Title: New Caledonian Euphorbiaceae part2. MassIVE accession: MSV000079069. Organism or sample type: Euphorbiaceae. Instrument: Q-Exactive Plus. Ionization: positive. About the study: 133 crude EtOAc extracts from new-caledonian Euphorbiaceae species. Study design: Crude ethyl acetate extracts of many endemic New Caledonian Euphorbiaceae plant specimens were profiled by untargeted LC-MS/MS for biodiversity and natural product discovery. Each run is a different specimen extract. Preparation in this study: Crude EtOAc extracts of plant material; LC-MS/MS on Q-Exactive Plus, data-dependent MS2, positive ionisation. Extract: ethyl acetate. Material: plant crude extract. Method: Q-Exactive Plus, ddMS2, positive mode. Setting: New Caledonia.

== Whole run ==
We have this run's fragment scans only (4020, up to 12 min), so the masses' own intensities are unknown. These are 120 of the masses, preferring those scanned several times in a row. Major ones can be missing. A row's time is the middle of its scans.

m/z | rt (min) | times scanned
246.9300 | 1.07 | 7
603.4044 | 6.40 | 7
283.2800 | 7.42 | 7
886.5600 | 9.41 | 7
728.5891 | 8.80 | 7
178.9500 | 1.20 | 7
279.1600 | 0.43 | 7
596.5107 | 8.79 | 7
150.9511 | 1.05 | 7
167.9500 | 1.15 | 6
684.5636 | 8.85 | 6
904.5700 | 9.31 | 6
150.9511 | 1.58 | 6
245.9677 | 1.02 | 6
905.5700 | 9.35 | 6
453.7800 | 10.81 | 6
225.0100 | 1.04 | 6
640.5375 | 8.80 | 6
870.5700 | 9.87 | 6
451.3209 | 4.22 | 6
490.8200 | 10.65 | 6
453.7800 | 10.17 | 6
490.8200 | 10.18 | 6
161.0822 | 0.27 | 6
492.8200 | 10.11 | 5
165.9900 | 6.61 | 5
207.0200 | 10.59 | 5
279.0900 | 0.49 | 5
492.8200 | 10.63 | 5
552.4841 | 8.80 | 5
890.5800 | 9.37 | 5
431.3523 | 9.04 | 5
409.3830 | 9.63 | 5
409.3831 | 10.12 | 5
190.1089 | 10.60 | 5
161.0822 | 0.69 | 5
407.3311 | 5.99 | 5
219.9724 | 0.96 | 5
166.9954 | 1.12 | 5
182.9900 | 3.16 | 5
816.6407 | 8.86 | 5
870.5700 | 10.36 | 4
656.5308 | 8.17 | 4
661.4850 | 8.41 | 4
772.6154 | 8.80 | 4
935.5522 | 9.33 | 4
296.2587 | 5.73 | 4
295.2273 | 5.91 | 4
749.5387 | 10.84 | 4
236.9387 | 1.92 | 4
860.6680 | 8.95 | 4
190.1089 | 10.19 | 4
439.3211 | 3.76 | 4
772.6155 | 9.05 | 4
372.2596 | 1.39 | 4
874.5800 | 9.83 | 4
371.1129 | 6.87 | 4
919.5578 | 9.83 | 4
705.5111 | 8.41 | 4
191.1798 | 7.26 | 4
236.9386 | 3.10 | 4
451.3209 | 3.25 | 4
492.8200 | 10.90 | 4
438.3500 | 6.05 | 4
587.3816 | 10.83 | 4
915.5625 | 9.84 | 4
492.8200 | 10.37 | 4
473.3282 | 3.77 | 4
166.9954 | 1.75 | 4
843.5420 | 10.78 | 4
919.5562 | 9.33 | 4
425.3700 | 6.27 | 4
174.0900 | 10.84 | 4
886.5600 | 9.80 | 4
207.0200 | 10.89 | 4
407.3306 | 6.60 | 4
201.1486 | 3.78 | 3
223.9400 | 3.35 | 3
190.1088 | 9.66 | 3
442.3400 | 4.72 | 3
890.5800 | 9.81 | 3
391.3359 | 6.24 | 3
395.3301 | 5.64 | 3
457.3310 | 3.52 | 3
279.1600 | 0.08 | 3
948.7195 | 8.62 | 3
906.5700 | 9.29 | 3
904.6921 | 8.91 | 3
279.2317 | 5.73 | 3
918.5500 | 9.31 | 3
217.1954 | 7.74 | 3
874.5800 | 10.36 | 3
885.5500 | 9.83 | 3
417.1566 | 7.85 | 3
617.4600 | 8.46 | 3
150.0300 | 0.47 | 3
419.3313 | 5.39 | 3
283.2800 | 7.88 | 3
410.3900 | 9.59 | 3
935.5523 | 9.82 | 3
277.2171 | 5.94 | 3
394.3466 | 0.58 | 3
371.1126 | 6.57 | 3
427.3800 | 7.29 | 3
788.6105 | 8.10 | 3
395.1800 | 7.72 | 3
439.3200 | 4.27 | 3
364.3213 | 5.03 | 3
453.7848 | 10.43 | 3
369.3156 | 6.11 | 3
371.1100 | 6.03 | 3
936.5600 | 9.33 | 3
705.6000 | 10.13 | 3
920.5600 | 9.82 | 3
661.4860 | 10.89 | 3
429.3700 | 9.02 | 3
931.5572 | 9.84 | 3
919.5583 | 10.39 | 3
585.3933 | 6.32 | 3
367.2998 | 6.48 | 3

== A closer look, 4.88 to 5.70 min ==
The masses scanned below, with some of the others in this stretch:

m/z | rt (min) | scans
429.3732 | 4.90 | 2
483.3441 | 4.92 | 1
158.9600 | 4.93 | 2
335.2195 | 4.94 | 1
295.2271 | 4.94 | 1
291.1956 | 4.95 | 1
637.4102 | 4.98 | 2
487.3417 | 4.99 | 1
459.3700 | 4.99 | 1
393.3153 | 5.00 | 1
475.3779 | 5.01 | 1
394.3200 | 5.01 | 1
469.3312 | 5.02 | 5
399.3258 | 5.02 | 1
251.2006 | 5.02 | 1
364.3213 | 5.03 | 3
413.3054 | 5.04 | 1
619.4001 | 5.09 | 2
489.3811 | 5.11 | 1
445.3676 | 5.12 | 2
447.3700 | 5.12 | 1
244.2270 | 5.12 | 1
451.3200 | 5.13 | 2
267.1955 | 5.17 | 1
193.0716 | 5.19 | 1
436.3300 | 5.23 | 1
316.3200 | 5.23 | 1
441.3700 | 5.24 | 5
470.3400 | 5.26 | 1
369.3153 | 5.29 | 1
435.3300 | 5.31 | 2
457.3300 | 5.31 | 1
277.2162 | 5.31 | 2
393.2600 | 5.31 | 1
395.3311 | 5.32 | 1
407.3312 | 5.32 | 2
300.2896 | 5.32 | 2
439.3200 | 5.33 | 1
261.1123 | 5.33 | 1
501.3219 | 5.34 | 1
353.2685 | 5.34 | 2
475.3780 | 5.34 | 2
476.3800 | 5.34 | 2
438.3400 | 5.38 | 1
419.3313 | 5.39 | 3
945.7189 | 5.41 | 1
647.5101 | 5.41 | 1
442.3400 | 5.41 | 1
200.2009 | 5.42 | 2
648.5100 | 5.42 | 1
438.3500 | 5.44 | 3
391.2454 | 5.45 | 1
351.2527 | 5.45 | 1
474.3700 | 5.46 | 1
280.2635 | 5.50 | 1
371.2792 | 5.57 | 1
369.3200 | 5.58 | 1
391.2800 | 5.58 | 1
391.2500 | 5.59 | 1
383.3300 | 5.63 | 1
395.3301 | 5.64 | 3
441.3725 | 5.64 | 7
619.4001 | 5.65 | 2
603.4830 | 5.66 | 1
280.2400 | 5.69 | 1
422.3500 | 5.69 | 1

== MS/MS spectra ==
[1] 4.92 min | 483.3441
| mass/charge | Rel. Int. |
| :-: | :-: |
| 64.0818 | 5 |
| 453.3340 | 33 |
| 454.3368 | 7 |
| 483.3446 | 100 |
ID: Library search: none. Formula: undetermined.

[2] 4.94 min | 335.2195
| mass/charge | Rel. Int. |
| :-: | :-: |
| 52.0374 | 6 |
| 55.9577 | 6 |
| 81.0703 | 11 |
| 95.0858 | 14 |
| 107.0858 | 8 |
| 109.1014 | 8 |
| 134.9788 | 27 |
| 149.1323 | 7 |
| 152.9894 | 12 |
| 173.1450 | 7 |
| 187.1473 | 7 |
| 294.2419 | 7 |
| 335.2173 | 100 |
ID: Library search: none. Formula: undetermined. Fragments with one fitting formula: 109.1014 C8H13+, 107.0858 C8H11+, 95.0858 C7H11+, 81.0703 C6H9+.

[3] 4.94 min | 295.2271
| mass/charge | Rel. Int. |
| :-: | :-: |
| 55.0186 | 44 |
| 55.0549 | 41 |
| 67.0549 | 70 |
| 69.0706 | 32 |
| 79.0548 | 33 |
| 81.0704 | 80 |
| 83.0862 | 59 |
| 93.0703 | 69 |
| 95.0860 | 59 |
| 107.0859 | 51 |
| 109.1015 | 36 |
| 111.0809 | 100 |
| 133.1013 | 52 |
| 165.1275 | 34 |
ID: Formula C18H30O3 ([M+H]+), rings plus double bonds: 4. No structure assigned.
Peak formulas, by exact mass: m/z 55.0186 C3H3O+; m/z 55.0549 C4H7+; m/z 67.0549 C5H7+; m/z 69.0706 C5H9+; m/z 79.0548 C6H7+; m/z 81.0704 C6H9+; m/z 83.0862 C6H11+; m/z 93.0703 C7H9+; m/z 95.0860 C7H11+; m/z 107.0859 C8H11+; m/z 109.1015 C8H13+; m/z 111.0809 C7H11O+; m/z 165.1275 C11H17O+

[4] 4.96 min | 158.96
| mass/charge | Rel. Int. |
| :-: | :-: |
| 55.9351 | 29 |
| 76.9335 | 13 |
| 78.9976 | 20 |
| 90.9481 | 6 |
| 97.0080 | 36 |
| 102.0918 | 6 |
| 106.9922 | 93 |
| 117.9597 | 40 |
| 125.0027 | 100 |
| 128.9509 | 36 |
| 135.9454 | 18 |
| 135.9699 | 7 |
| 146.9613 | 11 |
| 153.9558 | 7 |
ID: Likely calcium adduct ion: CaC4H2NO2Na+. Confidence 0.69.

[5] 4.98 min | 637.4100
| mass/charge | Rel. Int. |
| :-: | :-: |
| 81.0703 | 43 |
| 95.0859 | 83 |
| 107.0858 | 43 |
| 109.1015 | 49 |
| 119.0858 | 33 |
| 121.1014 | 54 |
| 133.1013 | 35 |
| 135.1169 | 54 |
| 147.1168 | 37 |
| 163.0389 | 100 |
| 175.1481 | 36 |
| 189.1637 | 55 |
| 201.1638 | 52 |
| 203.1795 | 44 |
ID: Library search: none. Formula: undetermined. Fragments with one fitting formula: 119.0858 C9H11+, 109.1015 C8H13+, 107.0858 C8H11+, 95.0859 C7H11+, 81.0703 C6H9+.

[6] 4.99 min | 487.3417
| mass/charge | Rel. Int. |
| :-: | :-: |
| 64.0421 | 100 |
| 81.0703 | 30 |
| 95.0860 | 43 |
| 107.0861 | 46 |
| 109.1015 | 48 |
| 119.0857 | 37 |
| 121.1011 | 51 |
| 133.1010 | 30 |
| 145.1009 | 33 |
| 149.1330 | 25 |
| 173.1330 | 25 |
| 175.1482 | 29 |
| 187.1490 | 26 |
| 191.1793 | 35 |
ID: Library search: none. Formula: undetermined. Fragments with one fitting formula: 173.1330 C13H17+, 119.0857 C9H11+, 109.1015 C8H13+, 107.0861 C8H11+, 95.0860 C7H11+, 81.0703 C6H9+.

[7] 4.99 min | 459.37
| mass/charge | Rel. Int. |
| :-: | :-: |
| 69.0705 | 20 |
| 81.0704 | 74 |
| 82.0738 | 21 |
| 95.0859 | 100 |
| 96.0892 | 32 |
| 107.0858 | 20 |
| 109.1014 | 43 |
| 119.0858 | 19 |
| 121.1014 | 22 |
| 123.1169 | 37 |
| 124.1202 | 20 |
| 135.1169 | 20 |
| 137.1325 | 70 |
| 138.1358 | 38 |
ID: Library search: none. Formula: undetermined. Fragments with one fitting formula: 137.1325 C10H17+, 119.0858 C9H11+, 109.1014 C8H13+, 107.0858 C8H11+, 95.0859 C7H11+, 81.0704 C6H9+, 69.0705 C5H9+.

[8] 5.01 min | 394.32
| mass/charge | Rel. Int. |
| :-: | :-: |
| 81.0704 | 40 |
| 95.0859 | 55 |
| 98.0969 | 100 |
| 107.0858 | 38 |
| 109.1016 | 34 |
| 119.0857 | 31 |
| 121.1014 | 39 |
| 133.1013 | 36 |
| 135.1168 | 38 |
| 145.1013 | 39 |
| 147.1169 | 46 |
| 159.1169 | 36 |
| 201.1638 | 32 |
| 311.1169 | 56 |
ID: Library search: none. Formula: undetermined. Fragments with one fitting formula: 119.0857 C9H11+, 109.1016 C8H13+, 107.0858 C8H11+, 98.0969 C6H12N+, 95.0859 C7H11+, 81.0704 C6H9+.

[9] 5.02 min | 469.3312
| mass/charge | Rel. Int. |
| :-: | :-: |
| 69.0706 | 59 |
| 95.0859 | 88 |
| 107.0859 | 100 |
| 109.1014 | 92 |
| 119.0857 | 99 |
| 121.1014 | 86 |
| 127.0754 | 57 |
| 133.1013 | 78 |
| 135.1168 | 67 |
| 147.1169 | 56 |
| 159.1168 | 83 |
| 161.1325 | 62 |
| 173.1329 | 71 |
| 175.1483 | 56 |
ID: Level 3: C30H44O4 | [M+H]+ | CC1(C(=O)O)CCC2(C)CCC3(C)C(=C2C1)CC(=O)C1C2(C)CCC(=O)C(C)(C)C2CCC13C or isomer.
Peak formulas, by exact mass: m/z 69.0706 C5H9+; m/z 95.0859 C7H11+; m/z 107.0859 C8H11+; m/z 109.1014 C8H13+; m/z 119.0857 C9H11+; m/z 173.1329 C13H17+

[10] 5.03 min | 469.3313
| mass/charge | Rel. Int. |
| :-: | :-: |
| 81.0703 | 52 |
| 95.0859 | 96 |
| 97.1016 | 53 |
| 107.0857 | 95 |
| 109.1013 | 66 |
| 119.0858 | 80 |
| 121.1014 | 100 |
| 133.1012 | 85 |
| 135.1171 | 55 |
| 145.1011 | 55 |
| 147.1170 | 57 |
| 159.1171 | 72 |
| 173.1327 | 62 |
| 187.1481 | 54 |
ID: C30H44O4, [M+H]+: CC1(C(=O)O)CCC2(C)CCC3(C)C(=C2C1)CC(=O)C1C2(C)CCC(=O)C(C)(C)C2CCC13C or an isomer (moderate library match).
Peak formulas, by exact mass: m/z 81.0703 C6H9+; m/z 95.0859 C7H11+; m/z 107.0857 C8H11+; m/z 109.1013 C8H13+; m/z 119.0858 C9H11+; m/z 173.1327 C13H17+; m/z 187.1481 C14H19+

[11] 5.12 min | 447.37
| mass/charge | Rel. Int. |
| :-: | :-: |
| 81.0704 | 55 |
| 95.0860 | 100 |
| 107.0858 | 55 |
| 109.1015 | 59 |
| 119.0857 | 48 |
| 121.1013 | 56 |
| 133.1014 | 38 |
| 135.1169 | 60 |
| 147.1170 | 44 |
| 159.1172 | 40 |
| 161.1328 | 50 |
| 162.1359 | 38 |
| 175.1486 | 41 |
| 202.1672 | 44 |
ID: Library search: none. Formula: undetermined. Fragments with one fitting formula: 119.0857 C9H11+, 109.1015 C8H13+, 107.0858 C8H11+, 95.0860 C7H11+, 81.0704 C6H9+.

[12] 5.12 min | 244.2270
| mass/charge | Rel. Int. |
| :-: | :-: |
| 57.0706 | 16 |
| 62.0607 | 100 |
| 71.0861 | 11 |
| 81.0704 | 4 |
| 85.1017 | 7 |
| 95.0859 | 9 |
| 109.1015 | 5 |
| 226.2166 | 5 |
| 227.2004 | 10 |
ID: N-lauroylethanolamine, C14H29NO2, [M+H]+, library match (level 2). SMILES CCCCCCCCCCCC(=O)NCCO Branching and double-bond position are not determined by this spectrum. (Organonitrogen compounds).
Peak formulas, by exact mass: m/z 57.0706 C4H9+; m/z 62.0607 C2H8NO+; m/z 71.0861 C5H11+; m/z 81.0704 C6H9+; m/z 95.0859 C7H11+; m/z 109.1015 C8H13+; m/z 226.2166 C14H28NO+ (loss of H2O); m/z 227.2004 C14H27O2+ (loss of NH3)

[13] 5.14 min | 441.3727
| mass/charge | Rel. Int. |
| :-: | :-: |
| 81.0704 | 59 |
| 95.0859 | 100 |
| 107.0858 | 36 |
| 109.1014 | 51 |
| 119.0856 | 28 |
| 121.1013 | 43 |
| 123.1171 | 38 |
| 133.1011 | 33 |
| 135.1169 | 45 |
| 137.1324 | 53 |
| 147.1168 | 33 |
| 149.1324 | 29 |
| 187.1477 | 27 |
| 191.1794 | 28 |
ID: Protopanaxatriol, C30H52O4, [M+H-2H2O]+, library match (level 2). SMILES CC(C)=CCCC(C)(O)C1CCC2(C)C1C(O)CC1C3(C)CCC(O)C(C)(C)C3C(O)CC12C. (Lipids and lipid-like molecules / Prenol lipids).
Peak formulas, by exact mass: m/z 81.0704 C6H9+; m/z 95.0859 C7H11+; m/z 107.0858 C8H11+; m/z 109.1014 C8H13+; m/z 119.0856 C9H11+; m/z 187.1477 C14H19+

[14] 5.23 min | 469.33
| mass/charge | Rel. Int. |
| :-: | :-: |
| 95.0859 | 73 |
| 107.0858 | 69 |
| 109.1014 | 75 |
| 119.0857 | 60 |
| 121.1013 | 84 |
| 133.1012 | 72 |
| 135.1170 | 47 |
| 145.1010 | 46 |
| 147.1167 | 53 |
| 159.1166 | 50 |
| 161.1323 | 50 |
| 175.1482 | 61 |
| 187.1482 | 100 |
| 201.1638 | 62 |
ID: Level 3: C30H44O4 | [M+H]+ | CC1(C(=O)O)CCC2(C)CCC3(C)C(=C2C1)CC(=O)C1C2(C)CCC(=O)C(C)(C)C2CCC13C or isomer.
Peak formulas, by exact mass: m/z 95.0859 C7H11+; m/z 107.0858 C8H11+; m/z 109.1014 C8H13+; m/z 119.0857 C9H11+; m/z 187.1482 C14H19+

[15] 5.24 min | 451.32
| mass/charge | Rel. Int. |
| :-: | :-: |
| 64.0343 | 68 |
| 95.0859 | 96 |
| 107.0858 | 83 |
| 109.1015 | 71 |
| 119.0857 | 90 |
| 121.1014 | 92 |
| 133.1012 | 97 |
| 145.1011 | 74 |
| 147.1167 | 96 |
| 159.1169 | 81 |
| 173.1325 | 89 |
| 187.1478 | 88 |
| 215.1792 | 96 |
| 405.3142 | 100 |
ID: C30H42O3, [M+H]+: Dysolenticin B or an isomer (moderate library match). CC(C)=CC1C=C(C2CCC3(C)C4=CCC5C(C)(C)C(=O)CCC5(C)C4CCC23C)C(=O)O1.
Peak formulas, by exact mass: m/z 107.0858 C8H11+; m/z 119.0857 C9H11+; m/z 173.1325 C13H17+; m/z 187.1478 C14H19+; m/z 215.1792 C16H23+; m/z 405.3142 C29H41O+ (loss of CH2O2)

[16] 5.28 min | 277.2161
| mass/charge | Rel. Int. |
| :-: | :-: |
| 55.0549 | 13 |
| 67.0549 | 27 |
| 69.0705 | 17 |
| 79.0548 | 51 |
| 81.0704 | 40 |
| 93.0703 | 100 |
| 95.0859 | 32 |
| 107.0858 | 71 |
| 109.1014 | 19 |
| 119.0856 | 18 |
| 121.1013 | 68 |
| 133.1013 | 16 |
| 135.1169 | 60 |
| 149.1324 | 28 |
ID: FA 18:3;O, C18H30O3, [M+H-H2O]+ (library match).
Peak formulas, by exact mass: m/z 55.0549 C4H7+; m/z 67.0549 C5H7+; m/z 69.0705 C5H9+; m/z 79.0548 C6H7+; m/z 81.0704 C6H9+; m/z 93.0703 C7H9+; m/z 95.0859 C7H11+; m/z 107.0858 C8H11+; m/z 109.1014 C8H13+; m/z 119.0856 C9H11+

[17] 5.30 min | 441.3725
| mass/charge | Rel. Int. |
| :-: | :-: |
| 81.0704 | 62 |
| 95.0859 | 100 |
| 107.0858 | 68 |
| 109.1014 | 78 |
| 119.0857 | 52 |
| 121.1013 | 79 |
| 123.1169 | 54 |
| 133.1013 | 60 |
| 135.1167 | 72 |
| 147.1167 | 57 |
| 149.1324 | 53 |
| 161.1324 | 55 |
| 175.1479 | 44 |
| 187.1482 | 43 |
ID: [M+H]+ of C30H48O2. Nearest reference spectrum 22-Hydoxy-2-hopen-1-one, CC(C)(O)C1CCC2(C)C1CCC1(C)C2CCC2C3(C)C(=O)C=CC(C)(C)C3CCC21C; the fit is partial, so an isomer is as likely.
Peak formulas, by exact mass: m/z 81.0704 C6H9+; m/z 95.0859 C7H11+; m/z 107.0858 C8H11+; m/z 109.1014 C8H13+; m/z 119.0857 C9H11+; m/z 187.1482 C14H19+

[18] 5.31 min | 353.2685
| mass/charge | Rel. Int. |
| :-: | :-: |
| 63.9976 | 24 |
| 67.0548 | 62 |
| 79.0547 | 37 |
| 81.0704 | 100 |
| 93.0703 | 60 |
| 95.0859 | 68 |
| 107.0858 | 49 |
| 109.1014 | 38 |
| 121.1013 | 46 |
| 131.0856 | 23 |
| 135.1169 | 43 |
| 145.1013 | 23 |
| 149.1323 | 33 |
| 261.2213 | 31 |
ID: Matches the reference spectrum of MG 18:3: C21H36O4, ion [M+H]+. Compound class: monoacylglycerol.
Peak formulas, by exact mass: m/z 67.0548 C5H7+; m/z 79.0547 C6H7+; m/z 81.0704 C6H9+; m/z 93.0703 C7H9+; m/z 95.0859 C7H11+; m/z 107.0858 C8H11+; m/z 109.1014 C8H13+; m/z 131.0856 C10H11+; m/z 261.2213 C18H29O+ (loss of C3H8O3)

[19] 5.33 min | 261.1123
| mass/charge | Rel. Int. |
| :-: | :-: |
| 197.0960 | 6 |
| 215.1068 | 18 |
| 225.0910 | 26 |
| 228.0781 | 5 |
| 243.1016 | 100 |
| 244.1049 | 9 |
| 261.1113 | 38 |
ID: Tentative: 8,9-epoxy-14-oxo-germacra-1,10E,4,5Z,7,11-trienolide (C15H16O4, [M+H]+), C=C1C(=O)OC2C=C(C)CCC=C(C=O)C3OC3C12, or a close isomer.
Peak formulas, by exact mass: m/z 197.0960 C14H13O+ (loss of CH2O2 + H2O); m/z 215.1068 C14H15O2+ (loss of CH2O2); m/z 225.0910 C15H13O2+ (loss of 2 H2O); m/z 243.1016 C15H15O3+ (loss of H2O); m/z 261.1113 C15H17O4+ (precursor)

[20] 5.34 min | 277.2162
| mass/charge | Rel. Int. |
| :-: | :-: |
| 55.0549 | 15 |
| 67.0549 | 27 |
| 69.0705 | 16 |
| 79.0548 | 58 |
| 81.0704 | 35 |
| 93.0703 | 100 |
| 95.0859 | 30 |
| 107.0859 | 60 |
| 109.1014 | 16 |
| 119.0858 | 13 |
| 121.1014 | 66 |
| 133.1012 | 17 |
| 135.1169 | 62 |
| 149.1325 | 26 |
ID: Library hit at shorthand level: FA 18:3;O | C18H30O3 | [M+H-H2O]+. (fatty acid).
Peak formulas, by exact mass: m/z 55.0549 C4H7+; m/z 67.0549 C5H7+; m/z 69.0705 C5H9+; m/z 79.0548 C6H7+; m/z 81.0704 C6H9+; m/z 93.0703 C7H9+; m/z 95.0859 C7H11+; m/z 107.0859 C8H11+; m/z 109.1014 C8H13+; m/z 119.0858 C9H11+

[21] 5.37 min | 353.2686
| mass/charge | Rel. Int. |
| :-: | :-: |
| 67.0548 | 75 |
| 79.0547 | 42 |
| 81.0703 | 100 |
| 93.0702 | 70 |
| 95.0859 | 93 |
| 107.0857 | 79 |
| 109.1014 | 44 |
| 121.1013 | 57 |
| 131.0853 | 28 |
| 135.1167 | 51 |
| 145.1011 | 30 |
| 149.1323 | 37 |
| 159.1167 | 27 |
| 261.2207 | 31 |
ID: C21H36O4, seen as [M+H]+: MG 18:3.
Peak formulas, by exact mass: m/z 67.0548 C5H7+; m/z 79.0547 C6H7+; m/z 81.0703 C6H9+; m/z 93.0702 C7H9+; m/z 95.0859 C7H11+; m/z 107.0857 C8H11+; m/z 109.1014 C8H13+; m/z 131.0853 C10H11+; m/z 261.2207 C18H29O+ (loss of C3H8O3)

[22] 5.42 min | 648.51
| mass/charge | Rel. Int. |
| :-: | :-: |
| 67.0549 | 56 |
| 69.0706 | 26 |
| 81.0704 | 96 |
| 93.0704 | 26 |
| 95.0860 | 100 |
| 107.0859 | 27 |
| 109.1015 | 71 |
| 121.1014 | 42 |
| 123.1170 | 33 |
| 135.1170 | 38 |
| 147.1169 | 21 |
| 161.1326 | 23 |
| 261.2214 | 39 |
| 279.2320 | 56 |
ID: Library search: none. Formula: undetermined. Fragments with one fitting formula: 109.1015 C8H13+, 107.0859 C8H11+, 95.0860 C7H11+, 93.0704 C7H9+, 81.0704 C6H9+, 69.0706 C5H9+, 67.0549 C5H7+.

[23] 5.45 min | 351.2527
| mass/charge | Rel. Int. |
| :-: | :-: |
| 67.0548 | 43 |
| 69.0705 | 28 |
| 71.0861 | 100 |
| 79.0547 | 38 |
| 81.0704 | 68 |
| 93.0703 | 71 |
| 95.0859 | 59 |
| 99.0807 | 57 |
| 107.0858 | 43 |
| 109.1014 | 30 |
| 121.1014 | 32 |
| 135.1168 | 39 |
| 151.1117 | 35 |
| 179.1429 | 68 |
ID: [M+H]+ of C21H34O4. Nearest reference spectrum 10-Gingerol, CCCCCCCCCC(O)CC(=O)CCc1ccc(O)c(OC)c1; the fit is partial, so an isomer is as likely. Chain isomers are possible. Class: Benzenoids / Phenols.
Peak formulas, by exact mass: m/z 67.0548 C5H7+; m/z 69.0705 C5H9+; m/z 71.0861 C5H11+; m/z 79.0547 C6H7+; m/z 81.0704 C6H9+; m/z 93.0703 C7H9+; m/z 95.0859 C7H11+; m/z 107.0858 C8H11+; m/z 109.1014 C8H13+

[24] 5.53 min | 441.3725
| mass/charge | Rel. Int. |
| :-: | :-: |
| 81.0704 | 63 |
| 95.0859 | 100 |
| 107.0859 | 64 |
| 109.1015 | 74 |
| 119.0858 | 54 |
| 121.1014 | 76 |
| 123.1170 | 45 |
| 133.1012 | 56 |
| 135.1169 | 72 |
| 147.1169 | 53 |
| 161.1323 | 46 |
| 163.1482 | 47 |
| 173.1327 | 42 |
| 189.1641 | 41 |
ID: C30H48O2, seen as [M+H]+. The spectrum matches 22-Hydoxy-2-hopen-1-one, OC(C)(C)C1CCC2(C)C1CCC1(C)C2CCC2C3(C)C(=O)C=CC(C)(C)C3CCC21C (MSI level 2). Could also be Soyaspongenol C (CC1(C)C=CC2(C)CCC3(C)C(=CCC4C5(C)CCC(O)C(C)(CO)C5CCC43C)C2C1).
Peak formulas, by exact mass: m/z 81.0704 C6H9+; m/z 95.0859 C7H11+; m/z 107.0859 C8H11+; m/z 109.1015 C8H13+; m/z 119.0858 C9H11+; m/z 163.1482 C12H19+; m/z 173.1327 C13H17+; m/z 189.1641 C14H21+

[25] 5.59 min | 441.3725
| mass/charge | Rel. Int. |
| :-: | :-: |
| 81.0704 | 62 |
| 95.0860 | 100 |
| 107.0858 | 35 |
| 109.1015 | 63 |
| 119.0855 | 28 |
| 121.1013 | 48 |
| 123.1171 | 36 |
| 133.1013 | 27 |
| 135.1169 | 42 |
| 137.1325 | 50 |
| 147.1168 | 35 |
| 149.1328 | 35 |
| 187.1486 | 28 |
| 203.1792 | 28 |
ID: C30H48O2, seen as [M+H]+. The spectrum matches 22-Hydoxy-2-hopen-1-one, C1CC2(C)C(CCC3(C)C2CCC2C4(C)C(=O)C=CC(C)(C)C4CCC23C)C1C(C)(C)O (MSI level 2).
Peak formulas, by exact mass: m/z 81.0704 C6H9+; m/z 95.0860 C7H11+; m/z 107.0858 C8H11+; m/z 109.1015 C8H13+; m/z 119.0855 C9H11+; m/z 137.1325 C10H17+; m/z 187.1486 C14H19+; m/z 203.1792 C15H23+

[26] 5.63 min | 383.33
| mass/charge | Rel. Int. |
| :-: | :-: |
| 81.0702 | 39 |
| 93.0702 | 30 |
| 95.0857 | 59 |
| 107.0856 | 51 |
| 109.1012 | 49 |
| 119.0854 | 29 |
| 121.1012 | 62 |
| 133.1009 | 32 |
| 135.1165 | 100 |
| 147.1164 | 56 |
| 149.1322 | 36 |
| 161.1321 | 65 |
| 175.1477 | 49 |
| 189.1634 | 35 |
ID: C27H44O2, seen as [M+H-H2O]+. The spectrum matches 24-oxocholesterol (LMST01010133), CC(C)C(=O)CCC(C)C1CCC2C3CC=C4CC(O)CCC4(C)C3CCC12C (MSI level 2). Class: Lipids and lipid-like molecules > Steroids and steroid derivatives.
Peak formulas, by exact mass: m/z 81.0702 C6H9+; m/z 93.0702 C7H9+; m/z 95.0857 C7H11+; m/z 107.0856 C8H11+; m/z 109.1012 C8H13+; m/z 119.0854 C9H11+; m/z 189.1634 C14H21+

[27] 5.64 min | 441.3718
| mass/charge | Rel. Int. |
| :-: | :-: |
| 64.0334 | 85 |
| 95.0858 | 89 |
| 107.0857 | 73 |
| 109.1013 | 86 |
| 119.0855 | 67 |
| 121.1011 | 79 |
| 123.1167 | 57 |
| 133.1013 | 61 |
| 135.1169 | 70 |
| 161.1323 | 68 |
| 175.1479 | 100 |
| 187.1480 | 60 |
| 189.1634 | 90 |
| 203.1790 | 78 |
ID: [M+H]+ of Soyaspongenol C (C30H48O2); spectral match. CC1(C)C=CC2(C)CCC3(C)C(=CCC4C5(C)CCC(O)C(C)(CO)C5CCC43C)C2C1 Alternative with the same formula: 22-Hydoxy-2-hopen-1-one (CC(C)(O)C1CCC2(C)C1CCC1(C)C2CCC2C3(C)C(=O)C=CC(C)(C)C3CCC21C). Class: Lipids and lipid-like molecules / Prenol lipids.
Peak formulas, by exact mass: m/z 95.0858 C7H11+; m/z 107.0857 C8H11+; m/z 109.1013 C8H13+; m/z 119.0855 C9H11+; m/z 187.1480 C14H19+; m/z 189.1634 C14H21+; m/z 203.1790 C15H23+

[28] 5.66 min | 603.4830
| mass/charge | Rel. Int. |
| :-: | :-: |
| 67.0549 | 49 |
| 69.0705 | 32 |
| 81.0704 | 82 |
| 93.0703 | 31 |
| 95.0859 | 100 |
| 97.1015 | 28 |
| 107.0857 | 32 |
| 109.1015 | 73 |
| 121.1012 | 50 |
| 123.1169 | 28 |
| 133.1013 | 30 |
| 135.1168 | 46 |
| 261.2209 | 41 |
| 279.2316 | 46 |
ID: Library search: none. Formula: undetermined. Fragments with one fitting formula: 109.1015 C8H13+, 107.0857 C8H11+, 97.1015 C7H13+, 95.0859 C7H11+, 93.0703 C7H9+, 81.0704 C6H9+, 69.0705 C5H9+, 67.0549 C5H7+.

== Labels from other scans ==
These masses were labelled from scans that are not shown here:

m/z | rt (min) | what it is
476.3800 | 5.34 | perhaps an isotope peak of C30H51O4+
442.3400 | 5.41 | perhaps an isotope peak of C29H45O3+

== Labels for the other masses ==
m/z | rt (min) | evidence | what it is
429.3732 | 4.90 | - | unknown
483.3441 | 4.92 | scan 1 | unknown
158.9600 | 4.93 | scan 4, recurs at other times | probably a calcium adduct ion (perhaps background, or a peak's tail)
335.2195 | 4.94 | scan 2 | unknown
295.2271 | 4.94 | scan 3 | probably C18H30O3 [M+H]+
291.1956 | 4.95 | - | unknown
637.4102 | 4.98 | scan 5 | unknown
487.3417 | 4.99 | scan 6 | unknown
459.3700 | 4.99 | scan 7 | unknown
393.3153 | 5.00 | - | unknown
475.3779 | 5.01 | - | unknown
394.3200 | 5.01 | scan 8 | unknown
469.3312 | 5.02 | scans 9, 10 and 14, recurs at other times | tentatively CC1(C(=O)O)CCC2(C)CCC3(C)C(=C2C1)CC(=O)C1C2(C)CCC(=O)C(C)(C)C2CCC13C or an isomer, C30H44O4 [M+H]+ (perhaps background, or a peak's tail)
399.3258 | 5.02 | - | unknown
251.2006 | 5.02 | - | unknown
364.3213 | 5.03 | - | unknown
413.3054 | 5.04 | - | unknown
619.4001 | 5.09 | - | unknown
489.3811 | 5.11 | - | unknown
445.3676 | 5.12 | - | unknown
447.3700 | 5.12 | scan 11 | unknown
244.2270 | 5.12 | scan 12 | putatively N-lauroylethanolamine or an isomer, C14H29NO2 [M+H]+
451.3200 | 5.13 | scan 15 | tentatively Dysolenticin B or an isomer, C30H42O3 [M+H]+
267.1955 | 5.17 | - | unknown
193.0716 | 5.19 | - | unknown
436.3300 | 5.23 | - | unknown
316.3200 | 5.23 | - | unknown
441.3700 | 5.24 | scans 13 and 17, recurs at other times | putatively Protopanaxatriol, C30H52O4 [M+H-2H2O]+ (perhaps background, or a peak's tail)
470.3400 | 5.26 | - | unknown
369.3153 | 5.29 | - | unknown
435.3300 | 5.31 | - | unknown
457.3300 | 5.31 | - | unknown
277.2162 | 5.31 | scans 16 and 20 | putatively FA 18:3;O, C18H30O3 [M+H-H2O]+
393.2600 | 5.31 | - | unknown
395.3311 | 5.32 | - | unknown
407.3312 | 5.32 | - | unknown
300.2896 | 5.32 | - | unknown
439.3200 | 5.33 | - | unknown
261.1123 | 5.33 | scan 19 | tentatively 8,9-epoxy-14-oxo-germacra-1,10E,4,5Z,7,11-trienolide or an isomer, C15H16O4 [M+H]+
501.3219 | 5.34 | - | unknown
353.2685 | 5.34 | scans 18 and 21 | putatively MG 18:3, C21H36O4 [M+H]+
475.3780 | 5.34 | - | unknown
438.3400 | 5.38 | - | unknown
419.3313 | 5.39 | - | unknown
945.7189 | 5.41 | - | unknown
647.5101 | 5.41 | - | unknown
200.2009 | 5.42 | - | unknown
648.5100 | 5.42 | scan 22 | unknown
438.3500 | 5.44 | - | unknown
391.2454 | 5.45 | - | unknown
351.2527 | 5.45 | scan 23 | tentatively 10-Gingerol or an isomer, C21H34O4 [M+H]+
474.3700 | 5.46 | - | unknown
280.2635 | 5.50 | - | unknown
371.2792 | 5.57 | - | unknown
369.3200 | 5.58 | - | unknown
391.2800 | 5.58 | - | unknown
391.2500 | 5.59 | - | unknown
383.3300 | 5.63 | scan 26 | putatively 24-oxocholesterol (LMST01010133), C27H44O2 [M+H-H2O]+
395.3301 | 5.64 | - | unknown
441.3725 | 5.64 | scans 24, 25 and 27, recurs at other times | putatively 22-Hydoxy-2-hopen-1-one or an isomer, C30H48O2 [M+H]+ (perhaps background, or a peak's tail)
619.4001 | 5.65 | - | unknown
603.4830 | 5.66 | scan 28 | unknown
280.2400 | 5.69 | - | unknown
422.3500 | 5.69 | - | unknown